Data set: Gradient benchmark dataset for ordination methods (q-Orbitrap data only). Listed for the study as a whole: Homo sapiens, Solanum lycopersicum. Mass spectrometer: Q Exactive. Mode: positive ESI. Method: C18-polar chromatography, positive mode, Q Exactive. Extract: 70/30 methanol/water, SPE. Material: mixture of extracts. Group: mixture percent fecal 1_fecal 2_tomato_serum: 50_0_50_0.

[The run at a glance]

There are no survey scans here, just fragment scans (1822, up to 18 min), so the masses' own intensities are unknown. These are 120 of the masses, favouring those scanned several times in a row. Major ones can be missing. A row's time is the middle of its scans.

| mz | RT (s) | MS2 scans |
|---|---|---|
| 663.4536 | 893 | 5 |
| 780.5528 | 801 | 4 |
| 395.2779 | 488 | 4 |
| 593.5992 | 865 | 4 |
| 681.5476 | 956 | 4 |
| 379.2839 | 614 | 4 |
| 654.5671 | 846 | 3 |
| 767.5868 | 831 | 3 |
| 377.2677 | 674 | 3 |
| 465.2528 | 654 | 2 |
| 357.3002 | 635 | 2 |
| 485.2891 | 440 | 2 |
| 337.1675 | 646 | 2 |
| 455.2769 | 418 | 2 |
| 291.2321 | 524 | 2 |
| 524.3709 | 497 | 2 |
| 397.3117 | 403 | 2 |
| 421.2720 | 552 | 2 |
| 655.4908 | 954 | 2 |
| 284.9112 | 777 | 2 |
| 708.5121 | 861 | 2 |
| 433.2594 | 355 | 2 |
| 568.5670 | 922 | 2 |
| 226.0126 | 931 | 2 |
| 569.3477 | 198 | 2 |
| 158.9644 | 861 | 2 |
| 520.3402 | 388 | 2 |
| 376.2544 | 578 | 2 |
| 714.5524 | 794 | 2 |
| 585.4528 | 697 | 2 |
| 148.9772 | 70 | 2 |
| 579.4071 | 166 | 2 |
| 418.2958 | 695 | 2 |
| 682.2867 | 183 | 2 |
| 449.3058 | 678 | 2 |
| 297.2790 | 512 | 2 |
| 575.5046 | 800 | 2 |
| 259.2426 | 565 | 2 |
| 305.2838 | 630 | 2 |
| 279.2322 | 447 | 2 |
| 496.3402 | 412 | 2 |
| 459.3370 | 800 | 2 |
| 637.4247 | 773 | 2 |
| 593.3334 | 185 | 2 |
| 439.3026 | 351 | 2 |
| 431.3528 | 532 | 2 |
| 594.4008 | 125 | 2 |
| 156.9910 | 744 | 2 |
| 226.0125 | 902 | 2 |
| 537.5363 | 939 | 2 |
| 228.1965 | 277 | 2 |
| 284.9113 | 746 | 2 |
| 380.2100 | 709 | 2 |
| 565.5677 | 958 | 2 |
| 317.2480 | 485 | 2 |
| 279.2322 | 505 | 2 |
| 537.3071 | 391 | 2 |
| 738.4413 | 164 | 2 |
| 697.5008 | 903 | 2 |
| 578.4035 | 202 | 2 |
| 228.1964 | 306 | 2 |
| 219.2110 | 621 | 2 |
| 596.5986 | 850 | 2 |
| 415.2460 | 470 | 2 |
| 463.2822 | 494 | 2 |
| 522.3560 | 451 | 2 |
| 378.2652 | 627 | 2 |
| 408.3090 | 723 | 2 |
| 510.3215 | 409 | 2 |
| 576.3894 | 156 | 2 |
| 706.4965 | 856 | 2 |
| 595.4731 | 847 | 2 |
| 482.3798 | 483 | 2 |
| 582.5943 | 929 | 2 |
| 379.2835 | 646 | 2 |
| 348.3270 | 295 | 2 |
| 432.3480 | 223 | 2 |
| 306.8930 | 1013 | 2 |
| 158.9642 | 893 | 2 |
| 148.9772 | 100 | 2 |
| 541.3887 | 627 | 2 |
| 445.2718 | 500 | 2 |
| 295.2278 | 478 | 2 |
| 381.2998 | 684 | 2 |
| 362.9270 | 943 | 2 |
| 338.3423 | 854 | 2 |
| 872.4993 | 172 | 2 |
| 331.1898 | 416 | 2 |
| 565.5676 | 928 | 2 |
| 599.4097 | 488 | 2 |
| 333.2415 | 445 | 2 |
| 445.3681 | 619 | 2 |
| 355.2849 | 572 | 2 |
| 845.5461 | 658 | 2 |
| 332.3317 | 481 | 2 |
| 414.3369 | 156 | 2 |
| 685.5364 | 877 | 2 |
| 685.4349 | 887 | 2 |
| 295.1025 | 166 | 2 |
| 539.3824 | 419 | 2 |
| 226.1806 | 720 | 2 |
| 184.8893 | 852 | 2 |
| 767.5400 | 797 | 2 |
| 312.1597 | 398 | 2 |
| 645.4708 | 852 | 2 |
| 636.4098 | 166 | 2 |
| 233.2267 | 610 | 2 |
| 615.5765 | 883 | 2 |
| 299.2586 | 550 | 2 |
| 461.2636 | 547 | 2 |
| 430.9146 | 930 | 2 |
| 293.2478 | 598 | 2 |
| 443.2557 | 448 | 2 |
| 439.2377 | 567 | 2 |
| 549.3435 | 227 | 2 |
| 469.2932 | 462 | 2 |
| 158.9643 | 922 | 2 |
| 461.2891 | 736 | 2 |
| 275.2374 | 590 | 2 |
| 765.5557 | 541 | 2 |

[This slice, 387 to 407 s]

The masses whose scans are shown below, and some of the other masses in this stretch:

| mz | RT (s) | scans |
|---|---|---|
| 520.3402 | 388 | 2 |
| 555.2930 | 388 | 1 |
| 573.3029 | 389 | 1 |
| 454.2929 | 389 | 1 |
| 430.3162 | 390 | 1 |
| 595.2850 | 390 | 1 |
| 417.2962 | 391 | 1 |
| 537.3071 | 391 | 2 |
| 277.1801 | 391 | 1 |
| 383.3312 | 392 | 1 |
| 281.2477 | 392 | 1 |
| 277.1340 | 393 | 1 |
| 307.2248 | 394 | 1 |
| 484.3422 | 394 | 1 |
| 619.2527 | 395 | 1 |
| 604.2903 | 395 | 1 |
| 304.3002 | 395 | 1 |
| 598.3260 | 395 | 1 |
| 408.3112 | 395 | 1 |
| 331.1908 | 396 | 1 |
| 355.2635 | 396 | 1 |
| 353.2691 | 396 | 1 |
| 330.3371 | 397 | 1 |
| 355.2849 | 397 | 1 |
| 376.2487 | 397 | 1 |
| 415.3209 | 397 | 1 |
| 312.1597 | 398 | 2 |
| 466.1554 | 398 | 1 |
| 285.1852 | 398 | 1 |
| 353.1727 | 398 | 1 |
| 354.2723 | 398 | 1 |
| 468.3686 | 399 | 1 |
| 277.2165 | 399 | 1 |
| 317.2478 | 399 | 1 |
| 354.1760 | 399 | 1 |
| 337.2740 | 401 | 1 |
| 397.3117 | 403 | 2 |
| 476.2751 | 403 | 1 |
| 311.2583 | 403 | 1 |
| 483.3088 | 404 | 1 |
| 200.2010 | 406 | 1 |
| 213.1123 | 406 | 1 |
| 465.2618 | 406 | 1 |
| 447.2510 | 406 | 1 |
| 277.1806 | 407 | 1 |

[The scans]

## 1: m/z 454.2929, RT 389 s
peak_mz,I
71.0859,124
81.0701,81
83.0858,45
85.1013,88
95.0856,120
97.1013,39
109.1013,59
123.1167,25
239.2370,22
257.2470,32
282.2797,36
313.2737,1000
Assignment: lysophosphatidylethanolamine; LPE 16:0; C21H44NO7P; [M+H]+.
Annotated peaks:
- 313.2737 C19H37O3+ (loss of C2H8NO4P)
- 109.1013 C8H13+
- 95.0856 C7H11+
- 85.1013 C6H13+
- 83.0858 C6H11+
- 81.0701 C6H9+
- 71.0859 C5H11+

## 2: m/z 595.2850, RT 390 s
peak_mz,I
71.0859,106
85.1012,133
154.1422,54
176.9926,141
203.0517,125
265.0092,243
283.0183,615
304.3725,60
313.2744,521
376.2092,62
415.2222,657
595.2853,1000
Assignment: Probably LPI 16:0, C25H49O12P, as [M+Na]+. (p = 0.82).
Annotated peaks:
- 595.2853 C25H49NaO12P+ (precursor)
- 415.2222 C19H37NaO6P+ (loss of C6H12O6)
- 313.2744 C19H37O3+
- 283.0183 C6H13NaO9P+
- 265.0092 C6H11NaO8P+
- 176.9926 C3H7NaO5P+
- 85.1012 C6H13+
- 71.0859 C5H11+

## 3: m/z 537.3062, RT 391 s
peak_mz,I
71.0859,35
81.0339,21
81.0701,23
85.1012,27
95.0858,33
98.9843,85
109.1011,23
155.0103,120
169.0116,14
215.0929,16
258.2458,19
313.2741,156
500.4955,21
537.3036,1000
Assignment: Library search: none. No confident formula. By mass alone: 109.1011 C8H13+, 95.0858 C7H11+, 85.1012 C6H13+, 81.0701 C6H9+, 81.0339 C5H5O+, 71.0859 C5H11+.

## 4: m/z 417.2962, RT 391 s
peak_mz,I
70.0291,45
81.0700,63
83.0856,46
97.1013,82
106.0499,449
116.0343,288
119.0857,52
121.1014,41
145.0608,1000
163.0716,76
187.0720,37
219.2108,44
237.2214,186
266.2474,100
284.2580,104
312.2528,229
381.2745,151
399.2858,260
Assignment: C21H41N2O6+; most likely C21H40N2O6 as [M+H]+. No structure assigned. (p = 0.97). Class: Carboxylic acids and derivatives.
Annotated peaks:
- 399.2858 C21H39N2O5+ (loss of H2O)
- 381.2745 C21H37N2O4+ (loss of 2 H2O)
- 312.2528 C18H34NO3+ (loss of C3H7NO3)
- 284.2580 C17H34NO2+ (loss of C4H7NO4)
- 266.2474 C17H32NO+ (loss of C4H9NO5)
- 237.2214 C16H29O+ (loss of C5H12N2O5)
- 219.2108 C16H27+ (loss of C5H14N2O6)
- 163.0716 C5H11N2O4+
- 145.0608 C5H9N2O3+
- 119.0857 C9H11+
- 116.0343 C4H6NO3+
- 106.0499 C3H8NO3+
- 97.1013 C7H13+
- 83.0856 C6H11+
- 81.0700 C6H9+
- 70.0291 C3H4NO+
Candidates for C21H40N2O6 [M+H]+, with the chance of each:
- 15% CCCCCCCCCCCCCC(O)CC(=O)NCC(=O)NC(CO)C(=O)O (in silico)
- 6% CC(C)CCCCCCCCCCC(O)CC(=O)NCC(=O)NC(CO)C(=O)O (in silico)
- 79% none of these

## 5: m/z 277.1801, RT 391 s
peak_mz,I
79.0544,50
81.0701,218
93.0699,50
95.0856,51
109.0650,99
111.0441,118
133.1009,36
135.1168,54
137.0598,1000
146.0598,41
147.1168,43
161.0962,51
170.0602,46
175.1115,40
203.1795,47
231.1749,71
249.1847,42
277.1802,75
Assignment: The ion is C17H25O3+. (p = 1.00).
Annotated peaks:
- 277.1802 C17H25O3+ (precursor)
- 249.1847 C16H25O2+ (loss of CO)
- 231.1749 C16H23O+ (loss of CH2O2)
- 203.1795 C15H23+ (loss of C2H2O3)
- 161.0962 C11H13O+ (loss of C6H12O2)
- 147.1168 C11H15+ (loss of C6H10O3)
- 137.0598 C8H9O2+ (loss of C9H16O)
- 135.1168 C10H15+ (loss of C7H10O3)
- 111.0441 C6H7O2+ (loss of C11H18O)
- 109.0650 C7H9O+ (loss of C10H16O2)
- 95.0856 C7H11+ (loss of C10H14O3)
- 93.0699 C7H9+ (loss of C10H16O3)
- 81.0701 C6H9+ (loss of C11H16O3)
- 79.0544 C6H7+ (loss of C11H18O3)

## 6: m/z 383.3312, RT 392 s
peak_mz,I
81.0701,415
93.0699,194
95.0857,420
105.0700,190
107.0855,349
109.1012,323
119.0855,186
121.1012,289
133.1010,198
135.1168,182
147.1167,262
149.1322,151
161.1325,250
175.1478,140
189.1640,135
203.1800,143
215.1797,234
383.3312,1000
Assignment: The ion is C27H43O+. (p = 1.00).
Annotated peaks:
- 383.3312 C27H43O+ (precursor)
- 215.1797 C16H23+ (loss of C11H20O)
- 203.1800 C15H23+ (loss of C12H20O)
- 189.1640 C14H21+ (loss of C13H22O)
- 175.1478 C13H19+
- 161.1325 C12H17+
- 149.1322 C11H17+
- 147.1167 C11H15+
- 135.1168 C10H15+
- 133.1010 C10H13+
- 119.0855 C9H11+
- 109.1012 C8H13+
- 107.0855 C8H11+
- 105.0700 C8H9+
- 95.0857 C7H11+
- 93.0699 C7H9+
- 81.0701 C6H9+

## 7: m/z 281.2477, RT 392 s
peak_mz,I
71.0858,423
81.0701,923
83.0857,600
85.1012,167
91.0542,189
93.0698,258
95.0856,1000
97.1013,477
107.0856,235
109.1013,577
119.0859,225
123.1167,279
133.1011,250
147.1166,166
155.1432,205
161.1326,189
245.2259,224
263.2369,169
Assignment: The ion is C18H33O2+. (p = 1.00). Class: Fatty Acyls.
Annotated peaks:
- 263.2369 C18H31O+ (loss of H2O)
- 245.2259 C18H29+ (loss of 2 H2O)
- 155.1432 C10H19O+ (loss of C8H14O)
- 147.1166 C11H15+
- 133.1011 C10H13+
- 123.1167 C9H15+ (loss of C9H18O2)
- 119.0859 C9H11+
- 109.1013 C8H13+ (loss of C10H20O2)
- 107.0856 C8H11+ (loss of C10H22O2)
- 97.1013 C7H13+ (loss of C11H20O2)
- 95.0856 C7H11+ (loss of C11H22O2)
- 93.0698 C7H9+ (loss of C11H24O2)
- 91.0542 C7H7+
- 85.1012 C6H13+ (loss of C12H20O2)
- 83.0857 C6H11+ (loss of C12H22O2)
- 81.0701 C6H9+
- 71.0858 C5H11+

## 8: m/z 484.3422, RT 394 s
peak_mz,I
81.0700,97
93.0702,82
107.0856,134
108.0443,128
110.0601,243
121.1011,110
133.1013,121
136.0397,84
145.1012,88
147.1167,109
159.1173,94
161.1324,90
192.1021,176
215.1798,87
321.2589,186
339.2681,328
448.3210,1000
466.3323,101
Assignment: Level 3: related to the [M+H]+ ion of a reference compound, CC(CCC(=O)OCc1ccccc1)C1CCC2C3CCC4CC(O)CCC4(C)C3CC(O)C12C, with +N -CH (+0.9952 Da). That gives C30H45NO4 ([M+H]+). The link is tentative.
Annotated peaks:
- 466.3323 C30H44NO3+ (loss of H2O)
- 448.3210 C30H42NO2+ (loss of 2 H2O)
- 339.2681 C24H35O+ (loss of C6H11NO3)
- 321.2589 C24H33+ (loss of C6H13NO4)
- 215.1798 C16H23+
- 192.1021 C11H14NO2+
- 161.1324 C12H17+
- 159.1173 C12H15+
- 147.1167 C11H15+
- 145.1012 C11H13+
- 133.1013 C10H13+
- 110.0601 C6H8NO+
- 107.0856 C8H11+
- 93.0702 C7H9+
- 81.0700 C6H9+

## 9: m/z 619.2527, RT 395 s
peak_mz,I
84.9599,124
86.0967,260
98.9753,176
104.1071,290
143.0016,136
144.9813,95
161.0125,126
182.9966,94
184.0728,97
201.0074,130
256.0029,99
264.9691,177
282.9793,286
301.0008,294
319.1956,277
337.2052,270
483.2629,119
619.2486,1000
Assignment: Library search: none. No confident formula. By mass alone: 104.1071 C5H14NO+, 86.0967 C5H12N+. Commonly read as 104.1071 (choline), though other structures fit.

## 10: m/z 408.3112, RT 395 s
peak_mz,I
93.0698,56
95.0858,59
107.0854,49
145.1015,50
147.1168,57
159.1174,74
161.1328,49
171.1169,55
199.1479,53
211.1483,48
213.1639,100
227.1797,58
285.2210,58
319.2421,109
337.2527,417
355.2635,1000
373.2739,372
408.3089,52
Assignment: The ion is C24H42NO4+. (p = 1.00). Class: Steroids and steroid derivatives.
Annotated peaks:
- 408.3089 C24H42NO4+ (precursor)
- 373.2739 C24H37O3+ (loss of H2O + NH3)
- 355.2635 C24H35O2+ (loss of 2 H2O + NH3)
- 337.2527 C24H33O+
- 319.2421 C24H31+
- 213.1639 C16H21+
- 211.1483 C16H19+
- 199.1479 C15H19+
- 171.1169 C13H15+
- 161.1328 C12H17+
- 159.1174 C12H15+
- 147.1168 C11H15+
- 145.1015 C11H13+
- 107.0854 C8H11+
- 95.0858 C7H11+
- 93.0698 C7H9+

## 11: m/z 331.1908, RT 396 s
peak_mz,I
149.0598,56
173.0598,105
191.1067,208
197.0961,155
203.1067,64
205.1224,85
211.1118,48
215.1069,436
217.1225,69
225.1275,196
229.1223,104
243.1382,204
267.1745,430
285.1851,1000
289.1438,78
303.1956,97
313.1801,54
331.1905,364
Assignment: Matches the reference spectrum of carnosol. Formula C20H26O4, ion [M+H]+, structure c1(O)c(O)c(C(C)C)cc2c1C13CCCC(C)(C)C1CC2OC3=O. Compound class: Lipids and lipid-like molecules > Prenol lipids.
Annotated peaks:
- 331.1905 C20H27O4+ (precursor)
- 313.1801 C20H25O3+ (loss of H2O)
- 303.1956 C19H27O3+ (loss of CO)
- 289.1438 C17H21O4+ (loss of C3H6)
- 285.1851 C19H25O2+ (loss of CH2O2)
- 267.1745 C19H23O+ (loss of CH2O2 + H2O)
- 243.1382 C16H19O2+ (loss of C4H8O2)
- 229.1223 C15H17O2+ (loss of C5H10O2)
- 225.1275 C16H17O+ (loss of C4H10O3)
- 217.1225 C14H17O2+ (loss of C6H10O2)
- 215.1069 C14H15O2+ (loss of C6H12O2)
- 211.1118 C15H15O+ (loss of C5H12O3)
- 205.1224 C13H17O2+ (loss of C7H10O2)
- 203.1067 C13H15O2+ (loss of C7H12O2)
- 197.0961 C14H13O+ (loss of C6H14O3)
- 191.1067 C12H15O2+ (loss of C8H12O2)
- 173.0598 C11H9O2+ (loss of C9H18O2)
- 149.0598 C9H9O2+ (loss of C11H18O2)

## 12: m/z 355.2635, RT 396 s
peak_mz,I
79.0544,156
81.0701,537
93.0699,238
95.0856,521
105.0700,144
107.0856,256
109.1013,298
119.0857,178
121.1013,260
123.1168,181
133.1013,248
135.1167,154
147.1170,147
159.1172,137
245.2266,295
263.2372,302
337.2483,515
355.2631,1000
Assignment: The ion is C24H35O2+. (p = 0.99). Class: Steroids and steroid derivatives. Possibly formed in the source.
Annotated peaks:
- 355.2631 C24H35O2+ (precursor)
- 263.2372 C18H31O+ (loss of C6H4O)
- 245.2266 C18H29+ (loss of C6H6O2)
- 159.1172 C12H15+ (loss of C12H20O2)
- 147.1170 C11H15+
- 135.1167 C10H15+
- 133.1013 C10H13+
- 123.1168 C9H15+
- 119.0857 C9H11+
- 109.1013 C8H13+
- 107.0856 C8H11+
- 105.0700 C8H9+
- 95.0856 C7H11+
- 93.0699 C7H9+
- 81.0701 C6H9+
- 79.0544 C6H7+

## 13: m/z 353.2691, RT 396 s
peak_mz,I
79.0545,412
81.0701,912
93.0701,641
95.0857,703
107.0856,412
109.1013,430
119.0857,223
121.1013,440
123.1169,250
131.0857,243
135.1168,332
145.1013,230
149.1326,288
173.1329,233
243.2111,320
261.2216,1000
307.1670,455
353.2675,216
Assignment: [M+H]+ of MG 18:3, C21H36O4. (p = 0.92).
Annotated peaks:
- 353.2675 C21H37O4+ (precursor)
- 261.2216 C18H29O+ (loss of C3H8O3)
- 243.2111 C18H27+
- 173.1329 C13H17+
- 149.1326 C11H17+
- 145.1013 C11H13+
- 135.1168 C10H15+
- 131.0857 C10H11+
- 123.1169 C9H15+
- 119.0857 C9H11+
- 109.1013 C8H13+
- 107.0856 C8H11+
- 95.0857 C7H11+
- 93.0701 C7H9+
- 81.0701 C6H9+
- 79.0545 C6H7+

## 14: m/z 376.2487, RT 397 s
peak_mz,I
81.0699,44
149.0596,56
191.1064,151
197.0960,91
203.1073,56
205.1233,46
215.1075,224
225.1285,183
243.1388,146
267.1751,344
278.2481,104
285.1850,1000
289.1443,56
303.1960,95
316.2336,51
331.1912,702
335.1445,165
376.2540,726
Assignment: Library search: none. Ranked ion formulas (unconfirmed): C22H34NO4+ 0.87. If C22H34NO4+: assigned ions: 331.1912 C20H27O4+, 303.1960 C19H27O3+, 289.1443 C17H21O4+, 285.1850 C19H25O2+, 278.2481 C18H32NO+, 267.1751 C19H23O+, 243.1388 C16H19O2+, 215.1075 C14H15O2+, 205.1233 C13H17O2+, 203.1073 C13H15O2+, 197.0960 C14H13O+, 191.1064 C12H15O2+, 149.0596 C9H9O2+, 81.0699 C6H9+. Neutral losses: C2H7N to 331.1912, C3H9NO2 to 285.1850.

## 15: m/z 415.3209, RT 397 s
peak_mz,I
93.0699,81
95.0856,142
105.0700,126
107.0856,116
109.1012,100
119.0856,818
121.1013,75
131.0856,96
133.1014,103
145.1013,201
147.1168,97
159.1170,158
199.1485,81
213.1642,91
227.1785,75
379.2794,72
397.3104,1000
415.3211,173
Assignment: The ion is C27H43O3+. (p = 1.00). Class: Steroids and steroid derivatives.
Annotated peaks:
- 415.3211 C27H43O3+ (precursor)
- 397.3104 C27H41O2+ (loss of H2O)
- 213.1642 C16H21+
- 199.1485 C15H19+
- 159.1170 C12H15+
- 147.1168 C11H15+
- 145.1013 C11H13+
- 133.1014 C10H13+
- 131.0856 C10H11+
- 119.0856 C9H11+
- 109.1012 C8H13+
- 107.0856 C8H11+
- 105.0700 C8H9+
- 95.0856 C7H11+
- 93.0699 C7H9+

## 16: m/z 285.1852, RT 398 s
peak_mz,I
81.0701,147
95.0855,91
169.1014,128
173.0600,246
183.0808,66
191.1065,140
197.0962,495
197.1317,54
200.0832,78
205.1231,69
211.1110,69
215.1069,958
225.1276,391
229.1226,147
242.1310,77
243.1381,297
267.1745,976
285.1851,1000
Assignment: The ion is C19H25O2+. Possibly formed in the source. (p = 0.99).
Annotated peaks:
- 285.1851 C19H25O2+ (precursor)
- 267.1745 C19H23O+ (loss of H2O)
- 243.1381 C16H19O2+ (loss of C3H6)
- 229.1226 C15H17O2+ (loss of C4H8)
- 225.1276 C16H17O+ (loss of C3H8O)
- 215.1069 C14H15O2+ (loss of C5H10)
- 211.1110 C15H15O+ (loss of C4H10O)
- 205.1231 C13H17O2+ (loss of C6H8)
- 197.1317 C15H17+ (loss of C4H8O2)
- 197.0962 C14H13O+ (loss of C5H12O)
- 191.1065 C12H15O2+ (loss of C7H10)
- 183.0808 C13H11O+ (loss of C6H14O)
- 173.0600 C11H9O2+ (loss of C8H16)
- 169.1014 C13H13+ (loss of C6H12O2)
- 95.0855 C7H11+ (loss of C12H14O2)
- 81.0701 C6H9+

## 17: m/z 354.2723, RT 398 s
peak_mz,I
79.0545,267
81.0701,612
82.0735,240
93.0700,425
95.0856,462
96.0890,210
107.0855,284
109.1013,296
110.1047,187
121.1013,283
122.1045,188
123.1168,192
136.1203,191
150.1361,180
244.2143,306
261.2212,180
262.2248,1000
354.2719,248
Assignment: The ion is C21H37O4+. The selected precursor is its M+1 isotope peak. (p = 0.96)

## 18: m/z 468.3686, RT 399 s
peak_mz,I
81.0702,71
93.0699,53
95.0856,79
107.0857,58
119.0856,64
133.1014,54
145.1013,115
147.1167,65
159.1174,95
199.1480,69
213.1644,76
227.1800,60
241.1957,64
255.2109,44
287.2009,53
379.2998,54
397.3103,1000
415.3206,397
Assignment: C27H46O5, seen as [M+NH4]+. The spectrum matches trihydroxycholestanoic acid, CC(CCCC(C)C1CCC2C3C(O)CC4CC(O)CCC4(C)C3CC(O)C12C)C(=O)O (MSI level 2). Class: Lipids and lipid-like molecules > Steroids and steroid derivatives.
Annotated peaks:
- 415.3206 C27H43O3+ (loss of 2 H2O + NH3)
- 397.3103 C27H41O2+
- 379.2998 C27H39O+
- 255.2109 C19H27+
- 241.1957 C18H25+
- 227.1800 C17H23+
- 213.1644 C16H21+
- 199.1480 C15H19+
- 159.1174 C12H15+
- 147.1167 C11H15+
- 145.1013 C11H13+
- 133.1014 C10H13+
- 119.0856 C9H11+
- 107.0857 C8H11+
- 95.0856 C7H11+
- 93.0699 C7H9+
- 81.0702 C6H9+

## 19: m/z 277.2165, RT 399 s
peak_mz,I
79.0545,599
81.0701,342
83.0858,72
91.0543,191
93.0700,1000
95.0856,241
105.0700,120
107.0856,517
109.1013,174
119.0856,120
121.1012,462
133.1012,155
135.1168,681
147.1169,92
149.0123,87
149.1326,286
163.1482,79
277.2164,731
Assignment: The ion is C18H29O2+. (p = 1.00).
Annotated peaks:
- 277.2164 C18H29O2+ (precursor)
- 163.1482 C12H19+ (loss of C6H10O2)
- 149.1326 C11H17+ (loss of C7H12O2)
- 147.1169 C11H15+ (loss of C7H14O2)
- 135.1168 C10H15+ (loss of C8H14O2)
- 133.1012 C10H13+ (loss of C8H16O2)
- 119.0856 C9H11+ (loss of C9H18O2)
- 109.1013 C8H13+ (loss of C10H16O2)
- 107.0856 C8H11+ (loss of C10H18O2)
- 105.0700 C8H9+ (loss of C10H20O2)
- 95.0856 C7H11+ (loss of C11H18O2)
- 93.0700 C7H9+ (loss of C11H20O2)
- 91.0543 C7H7+ (loss of C11H22O2)
- 83.0858 C6H11+ (loss of C12H18O2)
- 81.0701 C6H9+ (loss of C12H20O2)
- 79.0545 C6H7+ (loss of C12H22O2)

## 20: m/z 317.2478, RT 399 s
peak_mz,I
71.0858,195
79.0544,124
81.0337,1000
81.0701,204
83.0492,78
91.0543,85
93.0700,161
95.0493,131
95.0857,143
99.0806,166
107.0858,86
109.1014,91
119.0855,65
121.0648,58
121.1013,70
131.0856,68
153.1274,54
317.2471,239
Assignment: The ion is C21H33O2+. (p = 0.96).
Annotated peaks:
- 317.2471 C21H33O2+ (precursor)
- 153.1274 C10H17O+ (loss of C11H16O)
- 131.0856 C10H11+ (loss of C11H22O2)
- 121.0648 C8H9O+ (loss of C13H24O)
- 119.0855 C9H11+ (loss of C12H22O2)
- 109.1014 C8H13+
- 107.0858 C8H11+
- 99.0806 C6H11O+
- 95.0857 C7H11+
- 95.0493 C6H7O+
- 93.0700 C7H9+
- 91.0543 C7H7+
- 83.0492 C5H7O+
- 81.0701 C6H9+
- 81.0337 C5H5O+
- 79.0544 C6H7+
- 71.0858 C5H11+

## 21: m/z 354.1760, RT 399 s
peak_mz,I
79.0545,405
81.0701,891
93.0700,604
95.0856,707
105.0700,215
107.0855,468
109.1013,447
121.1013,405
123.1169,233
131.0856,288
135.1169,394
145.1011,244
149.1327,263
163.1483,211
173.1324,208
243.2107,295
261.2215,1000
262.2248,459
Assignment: C20H26NaO4+; most likely C20H26O4 as [M+Na]+. No structure assigned. The selected precursor is its M+1 isotope peak. (p = 0.72)

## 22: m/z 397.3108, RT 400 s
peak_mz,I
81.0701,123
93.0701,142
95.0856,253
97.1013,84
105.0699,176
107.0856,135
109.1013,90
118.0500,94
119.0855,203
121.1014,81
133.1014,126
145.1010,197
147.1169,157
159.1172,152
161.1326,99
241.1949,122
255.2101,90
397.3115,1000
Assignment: The ion is C27H41O2+. (p = 1.00). Class: Steroids and steroid derivatives.
Annotated peaks:
- 397.3115 C27H41O2+ (precursor)
- 255.2101 C19H27+ (loss of C8H14O2)
- 241.1949 C18H25+ (loss of C9H16O2)
- 161.1326 C12H17+
- 159.1172 C12H15+
- 147.1169 C11H15+
- 145.1010 C11H13+
- 133.1014 C10H13+
- 119.0855 C9H11+
- 109.1013 C8H13+
- 107.0856 C8H11+
- 105.0699 C8H9+
- 97.1013 C7H13+
- 95.0856 C7H11+
- 93.0701 C7H9+
- 81.0701 C6H9+

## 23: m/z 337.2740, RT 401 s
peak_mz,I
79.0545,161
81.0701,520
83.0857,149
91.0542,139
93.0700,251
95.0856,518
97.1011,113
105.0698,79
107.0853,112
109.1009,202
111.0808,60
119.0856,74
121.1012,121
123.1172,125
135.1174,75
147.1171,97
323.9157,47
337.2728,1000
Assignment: The ion is C21H37O3+. (p = 1.00).
Annotated peaks:
- 337.2728 C21H37O3+ (precursor)
- 147.1171 C11H15+ (loss of C10H22O3)
- 135.1174 C10H15+
- 123.1172 C9H15+
- 119.0856 C9H11+
- 111.0808 C7H11O+
- 109.1009 C8H13+
- 107.0853 C8H11+
- 105.0698 C8H9+
- 97.1011 C7H13+
- 95.0856 C7H11+
- 93.0700 C7H9+
- 91.0542 C7H7+
- 83.0857 C6H11+
- 81.0701 C6H9+
- 79.0545 C6H7+

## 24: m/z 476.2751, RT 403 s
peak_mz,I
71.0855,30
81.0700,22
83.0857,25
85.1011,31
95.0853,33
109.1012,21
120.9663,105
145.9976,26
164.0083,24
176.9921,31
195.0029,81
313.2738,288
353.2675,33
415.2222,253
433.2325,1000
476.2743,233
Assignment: C21H44NNaO7P+; most likely C21H44NO7P as [M+Na]+. No structure assigned. (p = 0.98). Class: Glycerophospholipids.
Annotated peaks:
- 476.2743 C21H44NNaO7P+ (precursor)
- 433.2325 C19H39NaO7P+ (loss of C2H5N)
- 415.2222 C19H37NaO6P+ (loss of C2H7NO)
- 313.2738 C19H37O3+ (loss of C2H7NNaO4P)
- 195.0029 C3H9NaO6P+

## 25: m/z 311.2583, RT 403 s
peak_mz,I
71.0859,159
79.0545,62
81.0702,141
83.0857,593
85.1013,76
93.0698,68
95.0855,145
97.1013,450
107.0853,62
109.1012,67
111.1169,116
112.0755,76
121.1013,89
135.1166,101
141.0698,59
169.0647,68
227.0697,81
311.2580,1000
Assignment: The ion is C19H35O3+. (p = 1.00). Class: Glycerolipids.
Annotated peaks:
- 311.2580 C19H35O3+ (precursor)
- 135.1166 C10H15+ (loss of C9H20O3)
- 111.1169 C8H15+
- 109.1012 C8H13+
- 107.0853 C8H11+
- 97.1013 C7H13+
- 95.0855 C7H11+
- 93.0698 C7H9+
- 85.1013 C6H13+
- 83.0857 C6H11+
- 81.0702 C6H9+
- 79.0545 C6H7+
- 71.0859 C5H11+

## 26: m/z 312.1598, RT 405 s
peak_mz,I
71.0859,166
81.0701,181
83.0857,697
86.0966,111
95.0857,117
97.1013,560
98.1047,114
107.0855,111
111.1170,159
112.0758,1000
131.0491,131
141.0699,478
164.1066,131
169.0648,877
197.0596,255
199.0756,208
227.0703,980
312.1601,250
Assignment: The ion is C19H22NO3+. (p = 1.00). Class: Benzodioxoles.
Annotated peaks:
- 312.1601 C19H22NO3+ (precursor)
- 227.0703 C14H11O3+ (loss of C5H11N)
- 199.0756 C13H11O2+ (loss of C6H11NO)
- 197.0596 C13H9O2+ (loss of C6H13NO)
- 169.0648 C12H9O+ (loss of C7H13NO2)
- 164.1066 C10H14NO+ (loss of C9H8O2)
- 141.0699 C11H9+ (loss of C8H13NO3)
- 131.0491 C9H7O+ (loss of C10H15NO2)
- 112.0758 C6H10NO+
- 111.1170 C8H15+
- 107.0855 C8H11+
- 97.1013 C7H13+
- 95.0857 C7H11+
- 86.0966 C5H12N+
- 83.0857 C6H11+
- 81.0701 C6H9+
- 71.0859 C5H11+

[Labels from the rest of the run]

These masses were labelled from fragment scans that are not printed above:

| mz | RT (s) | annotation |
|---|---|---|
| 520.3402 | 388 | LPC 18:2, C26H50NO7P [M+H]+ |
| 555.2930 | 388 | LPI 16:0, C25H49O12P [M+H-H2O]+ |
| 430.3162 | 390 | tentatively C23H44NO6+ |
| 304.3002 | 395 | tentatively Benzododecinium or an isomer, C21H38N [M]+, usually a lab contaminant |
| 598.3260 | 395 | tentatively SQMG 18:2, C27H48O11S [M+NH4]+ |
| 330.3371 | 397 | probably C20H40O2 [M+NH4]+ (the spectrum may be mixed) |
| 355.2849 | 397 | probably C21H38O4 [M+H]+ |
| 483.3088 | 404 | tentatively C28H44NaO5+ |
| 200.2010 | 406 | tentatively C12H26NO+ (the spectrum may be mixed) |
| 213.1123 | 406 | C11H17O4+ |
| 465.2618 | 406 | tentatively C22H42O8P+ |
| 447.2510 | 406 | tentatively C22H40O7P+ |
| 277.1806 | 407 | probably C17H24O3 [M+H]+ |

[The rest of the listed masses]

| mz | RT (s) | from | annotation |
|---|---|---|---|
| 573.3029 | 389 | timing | probably [M+H]+ of the molecule that gives 595.2850 (likely LPI 16:0) |
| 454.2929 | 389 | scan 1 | LPE 16:0, C21H44NO7P [M+H]+ |
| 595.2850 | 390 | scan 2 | likely LPI 16:0, C25H49O12P [M+Na]+ |
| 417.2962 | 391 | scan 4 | probably C21H40N2O6 [M+H]+ |
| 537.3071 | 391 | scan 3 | unknown |
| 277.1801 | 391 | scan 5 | C17H25O3+ |
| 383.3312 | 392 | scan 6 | C27H43O+ |
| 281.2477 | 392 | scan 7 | C18H33O2+ |
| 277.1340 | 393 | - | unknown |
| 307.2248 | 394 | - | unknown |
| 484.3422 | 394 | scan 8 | probably C30H45NO4 [M+H]+ |
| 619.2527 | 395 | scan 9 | unknown |
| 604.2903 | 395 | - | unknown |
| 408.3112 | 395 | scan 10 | C24H42NO4+ |
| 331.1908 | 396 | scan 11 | putatively carnosol, C20H26O4 [M+H]+ |
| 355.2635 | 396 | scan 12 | C24H35O2+ |
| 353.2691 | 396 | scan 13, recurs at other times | MG 18:3, C21H36O4 [M+H]+ (perhaps background, or a peak's tail) |
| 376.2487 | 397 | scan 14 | unknown |
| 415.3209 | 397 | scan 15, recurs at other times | C27H43O3+ (perhaps background, or a peak's tail) |
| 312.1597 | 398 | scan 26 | C19H22NO3+ |
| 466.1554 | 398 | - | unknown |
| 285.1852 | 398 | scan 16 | C19H25O2+ |
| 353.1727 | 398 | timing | probably [M+Na]+ of the molecule that gives 331.1908 (putatively carnosol) |
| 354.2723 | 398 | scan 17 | perhaps an isotope peak of C21H37O4+ |
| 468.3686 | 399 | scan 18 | putatively trihydroxycholestanoic acid, C27H46O5 [M+NH4]+ |
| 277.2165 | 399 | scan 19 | C18H29O2+ |
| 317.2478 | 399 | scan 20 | C21H33O2+ |
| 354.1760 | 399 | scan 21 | perhaps an isotope peak of C20H26NaO4+ |
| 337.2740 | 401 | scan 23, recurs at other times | C21H37O3+ (perhaps background, or a peak's tail) |
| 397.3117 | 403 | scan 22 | C27H41O2+ |
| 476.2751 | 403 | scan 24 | probably C21H44NO7P [M+Na]+ |
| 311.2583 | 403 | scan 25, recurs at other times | C19H35O3+ (perhaps background, or a peak's tail) |

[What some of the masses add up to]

- At 390 s, 2 masses probably come from one molecule, likely LPI 16:0 (C25H49O12P): 595.2850 [M+Na]+ and 573.3029 [M+H]+.
- At 396 s, 2 masses probably come from one molecule, putatively carnosol (C20H26O4): 331.1908 [M+H]+ and 353.1727 [M+Na]+.